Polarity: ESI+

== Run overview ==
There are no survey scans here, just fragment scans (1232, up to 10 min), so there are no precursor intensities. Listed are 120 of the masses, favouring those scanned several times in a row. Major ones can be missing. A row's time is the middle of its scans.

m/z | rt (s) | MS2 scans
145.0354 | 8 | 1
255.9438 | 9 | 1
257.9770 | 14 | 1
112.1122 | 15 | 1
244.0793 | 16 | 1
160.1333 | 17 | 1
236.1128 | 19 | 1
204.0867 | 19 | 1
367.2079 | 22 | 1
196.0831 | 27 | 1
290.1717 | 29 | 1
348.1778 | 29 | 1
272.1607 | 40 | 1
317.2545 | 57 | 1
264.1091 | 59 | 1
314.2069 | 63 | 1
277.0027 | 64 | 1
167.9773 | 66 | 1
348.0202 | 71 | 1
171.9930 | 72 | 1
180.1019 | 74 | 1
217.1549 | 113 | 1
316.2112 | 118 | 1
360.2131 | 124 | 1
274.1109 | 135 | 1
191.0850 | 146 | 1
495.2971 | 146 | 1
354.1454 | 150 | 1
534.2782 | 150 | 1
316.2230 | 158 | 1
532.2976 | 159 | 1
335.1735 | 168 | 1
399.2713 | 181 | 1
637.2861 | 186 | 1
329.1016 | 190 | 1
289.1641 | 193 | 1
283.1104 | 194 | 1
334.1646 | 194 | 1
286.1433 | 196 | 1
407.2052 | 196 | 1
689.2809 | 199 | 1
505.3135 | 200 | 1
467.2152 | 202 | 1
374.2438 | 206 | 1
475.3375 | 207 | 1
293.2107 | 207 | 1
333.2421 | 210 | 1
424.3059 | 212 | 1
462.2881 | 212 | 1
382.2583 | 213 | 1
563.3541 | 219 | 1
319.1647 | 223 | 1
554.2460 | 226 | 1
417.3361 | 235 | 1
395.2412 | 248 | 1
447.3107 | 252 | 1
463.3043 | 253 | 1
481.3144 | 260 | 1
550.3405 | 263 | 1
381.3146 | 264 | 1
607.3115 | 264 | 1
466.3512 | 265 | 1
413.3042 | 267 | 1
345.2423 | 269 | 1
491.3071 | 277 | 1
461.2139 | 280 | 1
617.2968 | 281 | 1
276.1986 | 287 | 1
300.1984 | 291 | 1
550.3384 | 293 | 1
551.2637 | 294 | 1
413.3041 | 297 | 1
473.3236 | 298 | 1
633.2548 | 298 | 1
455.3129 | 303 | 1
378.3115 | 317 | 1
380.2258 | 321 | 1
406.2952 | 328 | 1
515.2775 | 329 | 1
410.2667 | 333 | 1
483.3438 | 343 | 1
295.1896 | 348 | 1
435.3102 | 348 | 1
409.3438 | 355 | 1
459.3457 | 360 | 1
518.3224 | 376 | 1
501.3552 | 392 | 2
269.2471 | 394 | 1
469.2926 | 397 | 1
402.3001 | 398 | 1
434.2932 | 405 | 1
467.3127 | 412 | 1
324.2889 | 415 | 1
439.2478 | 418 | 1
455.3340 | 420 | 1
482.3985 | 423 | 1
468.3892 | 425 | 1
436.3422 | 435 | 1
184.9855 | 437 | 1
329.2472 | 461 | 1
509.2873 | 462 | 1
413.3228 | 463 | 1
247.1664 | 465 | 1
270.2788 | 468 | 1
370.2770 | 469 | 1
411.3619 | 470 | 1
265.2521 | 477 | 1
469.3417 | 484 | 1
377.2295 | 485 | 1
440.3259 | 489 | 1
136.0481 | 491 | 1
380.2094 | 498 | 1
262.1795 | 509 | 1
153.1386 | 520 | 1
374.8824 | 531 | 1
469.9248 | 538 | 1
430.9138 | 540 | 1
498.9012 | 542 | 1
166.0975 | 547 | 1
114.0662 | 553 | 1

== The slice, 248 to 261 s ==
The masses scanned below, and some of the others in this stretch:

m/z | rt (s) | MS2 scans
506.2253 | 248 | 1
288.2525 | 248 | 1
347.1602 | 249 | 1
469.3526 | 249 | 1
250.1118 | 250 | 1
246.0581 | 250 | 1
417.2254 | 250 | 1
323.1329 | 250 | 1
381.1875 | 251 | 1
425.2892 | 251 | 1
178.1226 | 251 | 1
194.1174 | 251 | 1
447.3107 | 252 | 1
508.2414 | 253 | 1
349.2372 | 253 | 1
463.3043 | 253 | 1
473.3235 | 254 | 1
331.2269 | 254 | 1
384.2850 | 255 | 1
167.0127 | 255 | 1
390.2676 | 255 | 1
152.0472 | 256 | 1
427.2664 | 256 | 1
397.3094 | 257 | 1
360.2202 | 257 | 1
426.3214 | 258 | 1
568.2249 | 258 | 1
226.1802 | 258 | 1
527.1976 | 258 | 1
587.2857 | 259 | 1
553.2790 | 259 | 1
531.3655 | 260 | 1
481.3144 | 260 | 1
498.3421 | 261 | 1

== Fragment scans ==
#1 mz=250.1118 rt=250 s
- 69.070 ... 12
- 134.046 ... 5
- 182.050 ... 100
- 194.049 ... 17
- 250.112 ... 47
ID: Tentatively N-(3-methylbut-2-enyl)-2-methylsulfanyl-7H-purin-6-amine, CSc1nc(NCC=C(C)C)c2[nH]cnc2n1 (C11H15N5S, [M+H]+). Estimated probability 0.62.
Assigned peaks: 69.070: C5H9+; 134.046: C5H4N5+; 182.050: C6H8N5S+ (loss of C5H8); 194.049: C7H8N5S+ (loss of C4H8); 250.112: C11H16N5S+ precursor
Structure candidates for C11H15N5S [M+H]+, most likely first: 0.62 N-(3-methylbut-2-enyl)-2-methylsulfanyl-7H-purin-6-amine, CSc1nc(NCC=C(C)C)c2[nH]cnc2n1; 0.38 not listed

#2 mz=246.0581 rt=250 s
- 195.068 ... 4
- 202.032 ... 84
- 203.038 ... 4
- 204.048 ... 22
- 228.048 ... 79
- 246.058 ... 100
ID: C13H12NO2S+; most likely C13H11NO2S as [M+H]+. No structure assigned. Estimated probability 0.86.
Assigned peaks: 202.032: C11H8NOS+ (loss of C2H4O); 204.048: C11H10NOS+ (loss of C2H2O); 228.048: C13H10NOS+ (loss of H2O); 246.058: C13H12NO2S+ precursor

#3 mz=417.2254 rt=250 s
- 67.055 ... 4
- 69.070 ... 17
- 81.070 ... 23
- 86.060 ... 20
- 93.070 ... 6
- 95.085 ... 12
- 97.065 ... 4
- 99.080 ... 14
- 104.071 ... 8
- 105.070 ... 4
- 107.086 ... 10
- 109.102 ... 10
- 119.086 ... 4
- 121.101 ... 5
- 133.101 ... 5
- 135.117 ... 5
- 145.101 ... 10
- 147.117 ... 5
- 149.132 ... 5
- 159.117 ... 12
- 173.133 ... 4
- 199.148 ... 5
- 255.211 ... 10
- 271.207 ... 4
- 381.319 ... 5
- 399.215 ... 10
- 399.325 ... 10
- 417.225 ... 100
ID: C22H34NaO6+; most likely C22H34O6 as [M+Na]+. No structure assigned. Estimated probability 0.88.
Assigned peaks: 67.055: C5H7+; 69.070: C5H9+; 81.070: C6H9+; 93.070: C7H9+; 95.085: C7H11+; 97.065: C6H9O+; 99.080: C6H11O+; 105.070: C8H9+; 107.086: C8H11+; 109.102: C8H13+; 119.086: C9H11+; 121.101: C9H13+; 133.101: C10H13+; 135.117: C10H15+; 145.101: C11H13+; 147.117: C11H15+; 149.132: C11H17+; 159.117: C12H15+; 173.133: C13H17+; 199.148: C15H19+; 255.211: C19H27+; 399.215: C22H32NaO5+ (loss of H2O); 417.225: C22H34NaO6+ precursor

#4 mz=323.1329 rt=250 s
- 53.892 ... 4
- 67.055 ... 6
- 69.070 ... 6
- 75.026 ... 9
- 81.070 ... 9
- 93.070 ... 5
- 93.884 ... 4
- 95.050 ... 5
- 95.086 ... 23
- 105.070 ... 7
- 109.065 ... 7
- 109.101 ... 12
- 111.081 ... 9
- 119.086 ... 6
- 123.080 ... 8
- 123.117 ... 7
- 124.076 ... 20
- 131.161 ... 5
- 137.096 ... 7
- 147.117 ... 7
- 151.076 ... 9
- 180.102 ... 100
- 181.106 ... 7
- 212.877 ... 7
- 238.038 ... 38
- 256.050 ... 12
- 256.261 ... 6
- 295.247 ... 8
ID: Low-mass fragments fit 151.076 C9H11O2+, 147.117 C11H15+, 124.076 C7H10NO+, 123.117 C9H15+, 119.086 C9H11+, 111.081 C7H11O+, 109.101 C8H13+, 109.065 C7H9O+, 105.070 C8H9+, 95.086 C7H11+, 93.070 C7H9+, 81.070 C6H9+, 69.070 C5H9+, 67.055 C5H7+.

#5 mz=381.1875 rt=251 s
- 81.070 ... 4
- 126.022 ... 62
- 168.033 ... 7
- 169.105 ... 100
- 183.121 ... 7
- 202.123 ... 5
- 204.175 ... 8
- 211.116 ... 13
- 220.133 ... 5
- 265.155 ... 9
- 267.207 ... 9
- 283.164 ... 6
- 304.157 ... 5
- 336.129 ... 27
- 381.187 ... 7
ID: Ranked ion formulas (unconfirmed): C16H33N2O4S2+, score 0.21. Losses from the precursor: C2H7N to 336.129.

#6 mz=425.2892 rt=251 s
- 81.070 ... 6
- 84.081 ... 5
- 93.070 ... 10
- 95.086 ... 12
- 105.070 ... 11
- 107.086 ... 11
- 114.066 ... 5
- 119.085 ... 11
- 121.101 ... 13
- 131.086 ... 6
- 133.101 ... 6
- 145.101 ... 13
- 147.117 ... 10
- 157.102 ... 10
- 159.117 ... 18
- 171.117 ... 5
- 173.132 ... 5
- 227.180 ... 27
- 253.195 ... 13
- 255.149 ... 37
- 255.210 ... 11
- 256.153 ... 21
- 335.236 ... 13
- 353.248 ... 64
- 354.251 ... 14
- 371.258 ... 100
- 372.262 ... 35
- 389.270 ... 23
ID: C24H41O6+; most likely C24H40O6 as [M+H]+. No structure assigned. Estimated probability 0.92. Likely class: Steroids and steroid derivatives.
Assigned peaks: 81.070: C6H9+; 93.070: C7H9+; 95.086: C7H11+; 105.070: C8H9+; 107.086: C8H11+; 119.085: C9H11+; 121.101: C9H13+; 131.086: C10H11+; 133.101: C10H13+; 145.101: C11H13+; 147.117: C11H15+; 157.102: C12H13+; 159.117: C12H15+; 171.117: C13H15+; 173.132: C13H17+; 227.180: C17H23+; 335.236: C24H31O+; 353.248: C24H33O2+; 371.258: C24H35O3+ (loss of 3 H2O); 389.270: C24H37O4+ (loss of 2 H2O)

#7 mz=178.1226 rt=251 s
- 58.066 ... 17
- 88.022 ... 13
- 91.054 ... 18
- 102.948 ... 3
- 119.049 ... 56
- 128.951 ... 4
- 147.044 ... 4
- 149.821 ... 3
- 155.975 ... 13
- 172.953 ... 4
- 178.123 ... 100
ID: The ion is C11H16NO+. A better scan would help confirm this. Estimated probability 0.98.
Assigned peaks: 58.066: C3H8N+; 91.054: C7H7+ (loss of C4H9NO); 119.049: C8H7O+ (loss of C3H9N); 178.123: C11H16NO+ precursor
Structure candidates for C11H16NO [M]+, most likely first: 0.20 trimethyl(phenacyl)azanium, C[N+](C)(C)CC(=O)c1ccccc1; 0.16 (3-formylphenyl)methyl-trimethylazanium, C[N+](C)(C)Cc1cccc(C=O)c1; 0.15 (2-formylphenyl)methyl-trimethylazanium, C[N+](C)(C)Cc1ccccc1C=O; 0.03 (4-formylphenyl)methyl-trimethylazanium, C[N+](C)(C)Cc1ccc(C=O)cc1; 0.46 not listed

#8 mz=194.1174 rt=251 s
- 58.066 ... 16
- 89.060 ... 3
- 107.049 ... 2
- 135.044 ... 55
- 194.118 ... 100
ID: Tentatively (4-carboxyphenyl)methyl-trimethylazanium, C[N+](C)(C)Cc1ccc(C(=O)O)cc1 (C11H16NO2, [M]+). Estimated probability 0.58.
Assigned peaks: 58.066: C3H8N+; 107.049: C7H7O+ (loss of C4H9NO); 135.044: C8H7O2+ (loss of C3H9N); 194.118: C11H16NO2+ precursor
Structure candidates for C11H16NO2 [M]+, most likely first: 0.58 (4-carboxyphenyl)methyl-trimethylazanium, C[N+](C)(C)Cc1ccc(C(=O)O)cc1; 0.06 (3-carboxyphenyl)methyl-trimethylazanium, C[N+](C)(C)Cc1cccc(C(=O)O)c1; 0.36 not listed

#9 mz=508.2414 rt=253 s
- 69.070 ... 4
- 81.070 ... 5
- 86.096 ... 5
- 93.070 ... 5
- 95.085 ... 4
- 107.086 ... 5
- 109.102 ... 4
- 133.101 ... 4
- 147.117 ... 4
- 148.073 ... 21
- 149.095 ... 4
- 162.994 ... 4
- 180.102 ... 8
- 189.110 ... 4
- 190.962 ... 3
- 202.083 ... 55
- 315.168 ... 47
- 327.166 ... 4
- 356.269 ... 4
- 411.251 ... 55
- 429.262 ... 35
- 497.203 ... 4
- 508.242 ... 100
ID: Tentative composition C26H35N3NaO6+. This ion alone may not settle the call. Estimated probability 0.69.
Assigned peaks: 69.070: C5H9+; 81.070: C6H9+; 86.096: C5H12N+; 93.070: C7H9+; 95.085: C7H11+; 107.086: C8H11+; 109.102: C8H13+; 133.101: C10H13+; 147.117: C11H15+; 148.073: C7H11NNaO+; 149.095: C10H13O+; 180.102: C10H14NO2+; 202.083: C10H13NNaO2+; 315.168: C16H24N2NaO3+; 356.269: C22H34N3O+; 429.262: C24H35N3O4+•; 508.242: C26H35N3NaO6+ precursor

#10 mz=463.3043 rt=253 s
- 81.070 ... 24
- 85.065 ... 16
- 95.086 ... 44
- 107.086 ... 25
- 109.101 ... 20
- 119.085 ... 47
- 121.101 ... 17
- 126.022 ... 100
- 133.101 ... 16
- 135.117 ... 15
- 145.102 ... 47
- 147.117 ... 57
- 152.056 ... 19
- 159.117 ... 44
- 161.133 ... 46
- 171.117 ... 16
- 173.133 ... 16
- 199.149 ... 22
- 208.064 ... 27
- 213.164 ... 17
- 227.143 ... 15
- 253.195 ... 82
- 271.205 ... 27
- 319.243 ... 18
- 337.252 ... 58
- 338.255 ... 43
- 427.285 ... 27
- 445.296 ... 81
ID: Losses from the precursor: 2 H2O to 427.285. Low-mass fragments fit 173.133 C13H17+, 171.117 C13H15+, 161.133 C12H17+, 159.117 C12H15+, 147.117 C11H15+, 145.102 C11H13+, 135.117 C10H15+, 133.101 C10H13+, 121.101 C9H13+, 119.085 C9H11+, 109.101 C8H13+, 107.086 C8H11+, 95.086 C7H11+, 85.065 C5H9O+, 81.070 C6H9+.

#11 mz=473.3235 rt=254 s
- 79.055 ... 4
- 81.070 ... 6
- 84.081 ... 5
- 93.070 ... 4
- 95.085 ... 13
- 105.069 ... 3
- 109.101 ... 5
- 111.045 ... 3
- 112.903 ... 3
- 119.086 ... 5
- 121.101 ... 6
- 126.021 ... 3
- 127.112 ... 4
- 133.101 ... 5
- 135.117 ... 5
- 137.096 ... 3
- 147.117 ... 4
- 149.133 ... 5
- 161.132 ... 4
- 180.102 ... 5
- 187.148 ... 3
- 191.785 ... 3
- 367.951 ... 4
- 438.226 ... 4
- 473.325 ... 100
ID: Low-mass fragments fit 161.132 C12H17+, 149.133 C11H17+, 147.117 C11H15+, 137.096 C9H13O+, 135.117 C10H15+, 133.101 C10H13+, 127.112 C8H15O+, 121.101 C9H13+, 119.086 C9H11+, 109.101 C8H13+, 95.085 C7H11+, 93.070 C7H9+, 84.081 C5H10N+, 81.070 C6H9+, 79.055 C6H7+.

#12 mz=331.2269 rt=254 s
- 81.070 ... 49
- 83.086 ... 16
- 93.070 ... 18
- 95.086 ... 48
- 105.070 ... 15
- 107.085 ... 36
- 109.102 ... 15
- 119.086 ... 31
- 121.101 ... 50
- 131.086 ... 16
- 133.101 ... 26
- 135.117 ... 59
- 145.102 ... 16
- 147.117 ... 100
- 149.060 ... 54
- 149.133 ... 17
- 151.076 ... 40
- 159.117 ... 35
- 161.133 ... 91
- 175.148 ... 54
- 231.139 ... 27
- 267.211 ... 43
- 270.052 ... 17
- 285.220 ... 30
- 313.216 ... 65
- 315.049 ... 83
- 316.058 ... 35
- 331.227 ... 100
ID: The ion is C21H31O3+. Estimated probability 0.99. Likely class: Steroids and steroid derivatives.
Assigned peaks: 81.070: C6H9+; 83.086: C6H11+; 93.070: C7H9+; 95.086: C7H11+; 105.070: C8H9+; 107.085: C8H11+; 109.102: C8H13+; 119.086: C9H11+; 121.101: C9H13+; 131.086: C10H11+; 133.101: C10H13+; 135.117: C10H15+; 145.102: C11H13+; 147.117: C11H15+; 149.060: C9H9O2+; 149.133: C11H17+; 151.076: C9H11O2+; 159.117: C12H15+; 161.133: C12H17+; 175.148: C13H19+; 231.139: C15H19O2+; 267.211: C20H27+ (loss of CH2O2 + H2O); 313.216: C21H29O2+ (loss of H2O); 331.227: C21H31O3+ precursor

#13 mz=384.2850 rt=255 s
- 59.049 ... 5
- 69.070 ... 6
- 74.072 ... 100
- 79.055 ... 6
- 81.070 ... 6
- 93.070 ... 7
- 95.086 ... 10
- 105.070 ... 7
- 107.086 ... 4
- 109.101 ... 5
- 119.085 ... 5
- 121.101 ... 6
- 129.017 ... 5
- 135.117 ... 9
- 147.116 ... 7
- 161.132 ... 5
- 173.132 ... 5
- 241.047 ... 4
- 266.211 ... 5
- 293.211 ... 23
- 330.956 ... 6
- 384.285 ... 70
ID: Tentative composition C20H38N3O4+. Estimated probability 0.50.
Assigned peaks: 59.049: C3H7O+; 69.070: C5H9+; 79.055: C6H7+; 81.070: C6H9+; 93.070: C7H9+; 95.086: C7H11+; 105.070: C8H9+; 107.086: C8H11+; 109.101: C8H13+; 119.085: C9H11+; 121.101: C9H13+; 135.117: C10H15+; 147.116: C11H15+; 161.132: C12H17+; 173.132: C13H17+; 266.211: C16H28NO2+; 293.211: C18H29O3+ (loss of C2H9N3O); 384.285: C20H38N3O4+ precursor

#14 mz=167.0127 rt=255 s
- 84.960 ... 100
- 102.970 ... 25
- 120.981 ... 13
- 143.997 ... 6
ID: Likely inorganic or metal-containing ion. Estimated probability 0.80.

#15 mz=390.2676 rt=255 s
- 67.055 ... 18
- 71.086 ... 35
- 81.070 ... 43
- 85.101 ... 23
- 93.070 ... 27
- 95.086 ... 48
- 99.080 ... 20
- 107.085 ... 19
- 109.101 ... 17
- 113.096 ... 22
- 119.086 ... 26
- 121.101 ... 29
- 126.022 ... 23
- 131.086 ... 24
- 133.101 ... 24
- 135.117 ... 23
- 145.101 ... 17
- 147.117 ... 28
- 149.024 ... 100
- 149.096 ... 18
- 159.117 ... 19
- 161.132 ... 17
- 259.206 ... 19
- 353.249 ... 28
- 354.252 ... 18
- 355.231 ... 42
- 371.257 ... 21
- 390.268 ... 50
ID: Ranked ion formulas (unconfirmed): C20H40NO4S+, score 0.85. If right, neutral C20H39NO4S, [M+H]+. Under C20H40NO4S+: fragments: 355.231 C20H35O3S+, 259.206 C18H27O+, 161.132 C12H17+, 159.117 C12H15+, 149.096 C10H13O+, 147.117 C11H15+, 145.101 C11H13+, 135.117 C10H15+, 133.101 C10H13+, 131.086 C10H11+, 126.022 C2H8NO3S+, 121.101 C9H13+, 119.086 C9H11+, 113.096 C7H13O+, 109.101 C8H13+, 107.085 C8H11+, 99.080 C6H11O+, 95.086 C7H11+, 93.070 C7H9+, 85.101 C6H13+, 81.070 C6H9+, 71.086 C5H11+, 67.055 C5H7+. Losses from the precursor: H2O + NH3 to 355.231.

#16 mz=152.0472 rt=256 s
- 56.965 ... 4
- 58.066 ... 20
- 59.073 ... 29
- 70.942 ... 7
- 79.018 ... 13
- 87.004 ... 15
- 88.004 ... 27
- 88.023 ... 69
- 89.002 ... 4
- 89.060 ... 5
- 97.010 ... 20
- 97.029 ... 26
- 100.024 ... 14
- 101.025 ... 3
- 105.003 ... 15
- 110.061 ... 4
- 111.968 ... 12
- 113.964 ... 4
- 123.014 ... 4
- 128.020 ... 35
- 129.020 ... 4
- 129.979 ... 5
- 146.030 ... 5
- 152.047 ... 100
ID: The ion is C6H11KNO+. This ion alone may not settle the call. Much of the strong signal is not assigned to this ion.

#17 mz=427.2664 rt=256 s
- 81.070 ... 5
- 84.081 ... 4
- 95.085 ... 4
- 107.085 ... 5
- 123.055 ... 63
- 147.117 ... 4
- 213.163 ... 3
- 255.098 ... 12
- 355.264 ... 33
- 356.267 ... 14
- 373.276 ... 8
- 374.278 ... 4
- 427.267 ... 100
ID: The ion is C21H40NaO7+. This ion alone may not settle the call.

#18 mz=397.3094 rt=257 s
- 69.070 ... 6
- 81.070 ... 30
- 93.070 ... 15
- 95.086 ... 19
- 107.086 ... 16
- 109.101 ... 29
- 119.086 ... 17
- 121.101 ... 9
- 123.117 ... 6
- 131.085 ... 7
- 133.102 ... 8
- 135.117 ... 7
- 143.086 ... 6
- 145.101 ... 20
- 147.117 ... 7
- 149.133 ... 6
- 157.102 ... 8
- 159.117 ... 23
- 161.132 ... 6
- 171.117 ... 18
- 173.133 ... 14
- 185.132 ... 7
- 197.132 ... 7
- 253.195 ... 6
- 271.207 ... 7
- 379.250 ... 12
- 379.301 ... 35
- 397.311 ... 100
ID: Low-mass fragments fit 173.133 C13H17+, 171.117 C13H15+, 161.132 C12H17+, 159.117 C12H15+, 157.102 C12H13+, 149.133 C11H17+, 147.117 C11H15+, 145.101 C11H13+, 135.117 C10H15+, 133.102 C10H13+, 131.085 C10H11+, 123.117 C9H15+, 121.101 C9H13+, 119.086 C9H11+, 109.101 C8H13+, 107.086 C8H11+, 95.086 C7H11+, 93.070 C7H9+, 81.070 C6H9+, 69.070 C5H9+.

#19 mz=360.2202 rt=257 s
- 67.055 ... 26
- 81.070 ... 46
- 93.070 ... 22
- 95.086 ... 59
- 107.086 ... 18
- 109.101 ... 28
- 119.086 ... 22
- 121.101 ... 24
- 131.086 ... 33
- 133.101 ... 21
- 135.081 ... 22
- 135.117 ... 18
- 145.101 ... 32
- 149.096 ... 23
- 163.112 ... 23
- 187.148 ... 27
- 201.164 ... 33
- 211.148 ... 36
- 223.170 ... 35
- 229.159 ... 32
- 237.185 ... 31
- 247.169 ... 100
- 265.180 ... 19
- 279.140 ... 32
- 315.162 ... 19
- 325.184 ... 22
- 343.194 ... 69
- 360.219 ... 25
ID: Tentative composition C18H34NO4S+. Estimated probability 0.76.
Assigned peaks: 67.055: C5H7+; 81.070: C6H9+; 93.070: C7H9+; 95.086: C7H11+; 107.086: C8H11+; 109.101: C8H13+; 119.086: C9H11+; 121.101: C9H13+; 131.086: C10H11+; 133.101: C10H13+; 135.081: C9H11O+; 135.117: C10H15+; 145.101: C11H13+; 149.096: C10H13O+; 163.112: C11H15O+; 187.148: C14H19+; 201.164: C15H21+; 211.148: C16H19+; 223.170: C14H23O2+; 229.159: C16H21O+; 237.185: C15H25O2+; 247.169: C16H23O2+; 265.180: C16H25O3+; 279.140: C16H23O2S+; 315.162: C16H27O4S+ (loss of C2H7N); 325.184: C18H29O3S+ (loss of H2O + NH3); 343.194: C18H31O4S+ (loss of NH3); 360.219: C18H34NO4S+ precursor

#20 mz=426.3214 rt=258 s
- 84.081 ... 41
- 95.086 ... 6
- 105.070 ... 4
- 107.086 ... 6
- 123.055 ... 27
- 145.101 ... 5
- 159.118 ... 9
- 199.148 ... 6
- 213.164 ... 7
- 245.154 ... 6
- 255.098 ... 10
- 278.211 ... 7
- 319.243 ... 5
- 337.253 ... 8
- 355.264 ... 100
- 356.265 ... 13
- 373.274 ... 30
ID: The ion is C24H44NO5+. Estimated probability 1.00. Likely class: Steroids and steroid derivatives.
Assigned peaks: 95.086: C7H11+; 105.070: C8H9+; 107.086: C8H11+; 145.101: C11H13+; 159.118: C12H15+; 199.148: C15H19+; 213.164: C16H21+; 278.211: C17H28NO2+; 337.253: C24H33O+; 355.264: C24H35O2+; 373.274: C24H37O3+ (loss of 2 H2O + NH3)

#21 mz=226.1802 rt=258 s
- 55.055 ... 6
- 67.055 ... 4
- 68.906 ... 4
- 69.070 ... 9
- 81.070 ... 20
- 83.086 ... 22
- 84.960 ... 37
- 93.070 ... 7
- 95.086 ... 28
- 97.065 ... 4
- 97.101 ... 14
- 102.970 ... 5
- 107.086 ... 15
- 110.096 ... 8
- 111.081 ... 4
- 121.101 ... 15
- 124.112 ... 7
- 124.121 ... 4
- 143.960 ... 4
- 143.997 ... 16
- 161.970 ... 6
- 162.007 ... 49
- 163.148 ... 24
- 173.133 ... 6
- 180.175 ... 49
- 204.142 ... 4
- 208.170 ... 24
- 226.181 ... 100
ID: Tentative composition C13H24NO2+. Estimated probability 0.80.
Assigned peaks: 55.055: C4H7+; 67.055: C5H7+; 69.070: C5H9+; 81.070: C6H9+; 83.086: C6H11+; 93.070: C7H9+; 95.086: C7H11+; 97.065: C6H9O+; 97.101: C7H13+; 107.086: C8H11+; 110.096: C7H12N+; 111.081: C7H11O+; 121.101: C9H13+; 124.112: C8H14N+; 163.148: C12H19+ (loss of CH5NO2); 173.133: C13H17+ (loss of 2 H2O + NH3); 180.175: C12H22N+ (loss of CH2O2); 208.170: C13H22NO+ (loss of H2O); 226.181: C13H24NO2+ precursor

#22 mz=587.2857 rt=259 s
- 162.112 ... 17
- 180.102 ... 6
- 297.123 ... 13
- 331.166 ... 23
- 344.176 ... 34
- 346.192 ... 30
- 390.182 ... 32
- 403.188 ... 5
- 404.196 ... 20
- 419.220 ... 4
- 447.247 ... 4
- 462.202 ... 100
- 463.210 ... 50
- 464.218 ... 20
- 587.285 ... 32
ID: C33H39N4O6+; most likely C33H38N4O6 as [M+H]+. No structure assigned. Estimated probability 0.87. Likely class: Tetrapyrroles and derivatives.
Assigned peaks: 162.112: C7H16NO3+; 180.102: C10H14NO2+; 297.123: C17H17N2O3+; 331.166: C18H23N2O4+; 344.176: C22H22N3O+; 346.192: C22H24N3O+; 390.182: C23H24N3O3+; 403.188: C21H27N2O6+; 404.196: C24H26N3O3+; 462.202: C26H28N3O5+; 464.218: C26H30N3O5+; 587.285: C33H39N4O6+ precursor
Structure candidates for C33H38N4O6 [M+H]+, most likely first: 0.12 C=CC1=C(C)C(=O)NC1=CC1=NC(=Cc2[nH]c(CC3NC(=O)C(CC)=C3C)c(C)c2CCC(=O)O)C(CCC(=O)O)=C1C (in silico); 0.88 not listed

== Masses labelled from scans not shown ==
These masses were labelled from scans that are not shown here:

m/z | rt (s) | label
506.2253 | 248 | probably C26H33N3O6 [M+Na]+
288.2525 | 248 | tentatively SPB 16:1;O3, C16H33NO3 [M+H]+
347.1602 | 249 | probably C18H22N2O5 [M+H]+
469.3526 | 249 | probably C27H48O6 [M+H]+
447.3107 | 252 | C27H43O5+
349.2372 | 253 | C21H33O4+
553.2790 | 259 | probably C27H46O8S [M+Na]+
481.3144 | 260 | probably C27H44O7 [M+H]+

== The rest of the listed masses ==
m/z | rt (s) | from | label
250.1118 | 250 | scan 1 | tentatively N-(3-methylbut-2-enyl)-2-methylsulfanyl-7H-purin-6-amine, C11H15N5S [M+H]+
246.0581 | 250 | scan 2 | probably C13H11NO2S [M+H]+
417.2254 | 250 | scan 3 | probably C22H34O6 [M+Na]+
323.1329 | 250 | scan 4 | not assigned
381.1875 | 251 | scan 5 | not assigned
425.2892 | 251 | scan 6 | probably C24H40O6 [M+H]+
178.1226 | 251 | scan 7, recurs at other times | probably C11H16NO+ (perhaps background, or a peak's tail)
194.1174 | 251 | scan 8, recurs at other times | tentatively (4-carboxyphenyl)methyl-trimethylazanium, C11H16NO2 [M]+, usually a lab contaminant (perhaps background, or a peak's tail)
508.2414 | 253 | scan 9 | tentatively C26H35N3NaO6+
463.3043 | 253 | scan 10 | not assigned
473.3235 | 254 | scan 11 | not assigned
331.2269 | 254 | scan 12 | C21H31O3+
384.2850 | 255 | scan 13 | tentatively C20H38N3O4+
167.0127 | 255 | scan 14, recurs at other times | probably an inorganic or metal-containing ion (perhaps background, or a peak's tail)
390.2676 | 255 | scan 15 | not assigned
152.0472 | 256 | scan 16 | probably C6H11KNO+ (the spectrum may be mixed)
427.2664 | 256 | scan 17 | probably C21H40NaO7+
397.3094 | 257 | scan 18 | not assigned
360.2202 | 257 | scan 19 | tentatively C18H34NO4S+
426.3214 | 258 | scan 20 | C24H44NO5+
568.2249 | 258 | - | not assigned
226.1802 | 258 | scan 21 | tentatively C13H24NO2+
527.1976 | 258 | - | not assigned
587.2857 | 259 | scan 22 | probably C33H38N4O6 [M+H]+
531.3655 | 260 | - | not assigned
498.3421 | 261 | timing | probably [M+NH4]+ of the molecule that gives 481.3144 (C27H44O7)

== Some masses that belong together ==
- At 260 s, 2 masses probably come from one molecule, C27H44O7: 481.3144 [M+H]+ and 498.3421 [M+NH4]+.